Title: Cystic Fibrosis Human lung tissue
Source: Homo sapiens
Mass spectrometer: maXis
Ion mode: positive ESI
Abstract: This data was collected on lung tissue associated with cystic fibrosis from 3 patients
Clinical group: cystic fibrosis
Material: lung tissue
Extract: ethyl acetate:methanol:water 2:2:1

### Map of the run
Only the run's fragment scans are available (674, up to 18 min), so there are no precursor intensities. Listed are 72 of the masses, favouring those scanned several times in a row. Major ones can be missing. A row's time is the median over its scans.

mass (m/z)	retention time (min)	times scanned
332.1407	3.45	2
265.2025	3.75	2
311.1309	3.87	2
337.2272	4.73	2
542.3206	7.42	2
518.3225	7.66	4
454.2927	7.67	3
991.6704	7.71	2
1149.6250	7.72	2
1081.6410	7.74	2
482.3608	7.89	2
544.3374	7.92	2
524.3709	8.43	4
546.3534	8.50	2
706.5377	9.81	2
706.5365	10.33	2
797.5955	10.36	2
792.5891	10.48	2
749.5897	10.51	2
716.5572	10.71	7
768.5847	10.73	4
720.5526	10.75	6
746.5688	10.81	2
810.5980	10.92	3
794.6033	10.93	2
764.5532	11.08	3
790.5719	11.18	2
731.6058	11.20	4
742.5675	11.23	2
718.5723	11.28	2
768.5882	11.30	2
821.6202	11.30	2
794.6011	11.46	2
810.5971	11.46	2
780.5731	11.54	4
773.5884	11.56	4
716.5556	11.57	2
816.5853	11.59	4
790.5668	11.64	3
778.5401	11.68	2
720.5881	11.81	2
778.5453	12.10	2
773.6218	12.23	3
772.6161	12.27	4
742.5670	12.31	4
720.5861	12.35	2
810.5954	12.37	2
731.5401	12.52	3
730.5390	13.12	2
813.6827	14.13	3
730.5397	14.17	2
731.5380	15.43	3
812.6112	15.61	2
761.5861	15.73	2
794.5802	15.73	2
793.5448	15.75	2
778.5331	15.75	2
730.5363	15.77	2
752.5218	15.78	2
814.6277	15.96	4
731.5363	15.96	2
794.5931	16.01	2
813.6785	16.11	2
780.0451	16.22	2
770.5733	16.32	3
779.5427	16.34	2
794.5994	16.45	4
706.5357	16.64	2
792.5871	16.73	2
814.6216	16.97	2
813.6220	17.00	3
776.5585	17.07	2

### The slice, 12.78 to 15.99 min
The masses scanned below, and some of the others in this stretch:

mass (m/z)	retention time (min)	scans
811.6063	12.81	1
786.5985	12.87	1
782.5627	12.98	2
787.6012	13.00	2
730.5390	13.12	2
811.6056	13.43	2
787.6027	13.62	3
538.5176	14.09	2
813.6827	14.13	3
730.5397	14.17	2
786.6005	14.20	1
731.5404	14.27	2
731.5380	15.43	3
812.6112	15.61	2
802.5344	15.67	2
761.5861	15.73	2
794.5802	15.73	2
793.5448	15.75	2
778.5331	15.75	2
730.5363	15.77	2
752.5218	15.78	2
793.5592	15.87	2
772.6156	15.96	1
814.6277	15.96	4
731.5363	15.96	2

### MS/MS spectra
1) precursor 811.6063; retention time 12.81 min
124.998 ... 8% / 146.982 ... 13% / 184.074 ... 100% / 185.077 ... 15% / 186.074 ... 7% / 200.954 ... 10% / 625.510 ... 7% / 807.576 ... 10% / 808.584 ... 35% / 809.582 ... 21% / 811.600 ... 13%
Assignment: A weak lead: PC 38:4, C46H84NO8P, [M+H]+. What was isolated is the M+1 isotope of that ion.

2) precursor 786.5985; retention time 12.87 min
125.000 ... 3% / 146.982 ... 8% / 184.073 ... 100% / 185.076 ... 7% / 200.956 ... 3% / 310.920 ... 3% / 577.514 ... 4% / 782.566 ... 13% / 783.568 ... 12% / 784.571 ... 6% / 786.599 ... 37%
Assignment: Tentative composition C44H85NO8P+. A better scan would help confirm this.

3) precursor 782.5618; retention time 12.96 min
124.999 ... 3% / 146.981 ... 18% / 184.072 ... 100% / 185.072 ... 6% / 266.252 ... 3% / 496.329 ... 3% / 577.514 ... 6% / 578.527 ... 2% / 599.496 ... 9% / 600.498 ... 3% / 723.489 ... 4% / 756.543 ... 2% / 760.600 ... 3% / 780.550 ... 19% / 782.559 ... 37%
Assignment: Tentative composition C44H81NO8P+.

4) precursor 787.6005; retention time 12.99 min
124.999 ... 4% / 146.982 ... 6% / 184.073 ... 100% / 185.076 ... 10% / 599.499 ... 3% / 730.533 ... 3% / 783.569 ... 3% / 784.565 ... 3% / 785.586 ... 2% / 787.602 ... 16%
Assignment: Tentative composition C44H85NO8P+. Class: Glycerophospholipids. What was isolated is the M+1 isotope of that ion.

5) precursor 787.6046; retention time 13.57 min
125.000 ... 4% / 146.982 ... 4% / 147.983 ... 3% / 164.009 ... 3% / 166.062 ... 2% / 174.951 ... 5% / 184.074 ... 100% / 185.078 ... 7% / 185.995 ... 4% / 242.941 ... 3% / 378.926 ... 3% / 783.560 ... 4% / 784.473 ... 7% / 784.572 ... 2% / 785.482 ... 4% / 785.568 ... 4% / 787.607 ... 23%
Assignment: Ion formula C44H85NO8P+; adduct and structure open. Class: Glycerophospholipids. What was isolated is the M+1 isotope of that ion.

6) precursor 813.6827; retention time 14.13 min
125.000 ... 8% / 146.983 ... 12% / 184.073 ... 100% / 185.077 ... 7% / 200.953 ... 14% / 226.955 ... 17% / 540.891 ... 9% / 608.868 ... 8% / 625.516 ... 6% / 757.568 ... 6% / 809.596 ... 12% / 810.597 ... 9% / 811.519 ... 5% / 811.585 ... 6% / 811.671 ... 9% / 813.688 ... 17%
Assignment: Likely formula C47H93N2O6P ([M+H]+, ion C47H94N2O6P+). Class: Sphingolipids.

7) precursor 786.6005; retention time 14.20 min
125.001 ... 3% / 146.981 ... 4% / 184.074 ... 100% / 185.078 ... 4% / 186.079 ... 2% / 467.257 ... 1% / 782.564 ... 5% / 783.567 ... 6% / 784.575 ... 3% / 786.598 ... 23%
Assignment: Ion formula C44H85NO8P+; adduct and structure open. Class: Glycerophospholipids. A better scan would help confirm this.

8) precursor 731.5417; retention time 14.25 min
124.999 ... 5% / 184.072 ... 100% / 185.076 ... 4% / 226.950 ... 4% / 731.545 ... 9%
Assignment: Likely the lipid PC 32:2 (C40H76NO8P, [M+H]+). What was isolated is the M+1 isotope of that ion.

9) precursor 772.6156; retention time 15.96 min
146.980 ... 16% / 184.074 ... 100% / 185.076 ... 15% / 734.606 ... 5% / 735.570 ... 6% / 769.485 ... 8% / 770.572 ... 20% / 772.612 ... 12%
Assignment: Likely the lipid PC O-36:2 (C44H86NO7P, [M+H]+).
Fragment ions: 734.606 C41H85NO7P+ loss of C3H2

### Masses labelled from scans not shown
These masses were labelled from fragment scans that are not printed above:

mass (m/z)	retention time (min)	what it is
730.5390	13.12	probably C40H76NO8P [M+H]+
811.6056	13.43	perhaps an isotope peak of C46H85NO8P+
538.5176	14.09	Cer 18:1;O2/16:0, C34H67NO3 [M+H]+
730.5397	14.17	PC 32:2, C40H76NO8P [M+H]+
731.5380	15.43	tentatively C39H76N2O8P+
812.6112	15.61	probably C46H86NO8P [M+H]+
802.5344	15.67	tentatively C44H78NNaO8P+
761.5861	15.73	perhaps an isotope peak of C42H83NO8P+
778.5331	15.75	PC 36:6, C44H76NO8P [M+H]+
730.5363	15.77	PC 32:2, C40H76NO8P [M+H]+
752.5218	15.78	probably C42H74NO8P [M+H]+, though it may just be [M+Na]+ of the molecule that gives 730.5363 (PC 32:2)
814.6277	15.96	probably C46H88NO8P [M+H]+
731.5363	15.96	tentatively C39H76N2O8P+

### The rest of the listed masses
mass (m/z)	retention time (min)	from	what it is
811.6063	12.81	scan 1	perhaps an isotope peak of C46H85NO8P+
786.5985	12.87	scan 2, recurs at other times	tentatively C44H85NO8P+ (perhaps background, or a peak's tail)
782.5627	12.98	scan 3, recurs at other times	tentatively C44H81NO8P+ (perhaps background, or a peak's tail)
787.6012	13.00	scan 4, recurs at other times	perhaps an isotope peak of C44H85NO8P+ (perhaps background, or a peak's tail)
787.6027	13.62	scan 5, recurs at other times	perhaps an isotope peak of C44H85NO8P+ (perhaps background, or a peak's tail)
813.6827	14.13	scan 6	probably C47H93N2O6P [M+H]+
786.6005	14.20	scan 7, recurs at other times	probably C44H85NO8P+ (perhaps background, or a peak's tail)
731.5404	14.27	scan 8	perhaps an isotope peak of C40H77NO8P+
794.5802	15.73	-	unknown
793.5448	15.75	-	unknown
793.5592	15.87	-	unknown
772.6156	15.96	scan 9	likely PC O-36:2, C44H86NO7P [M+H]+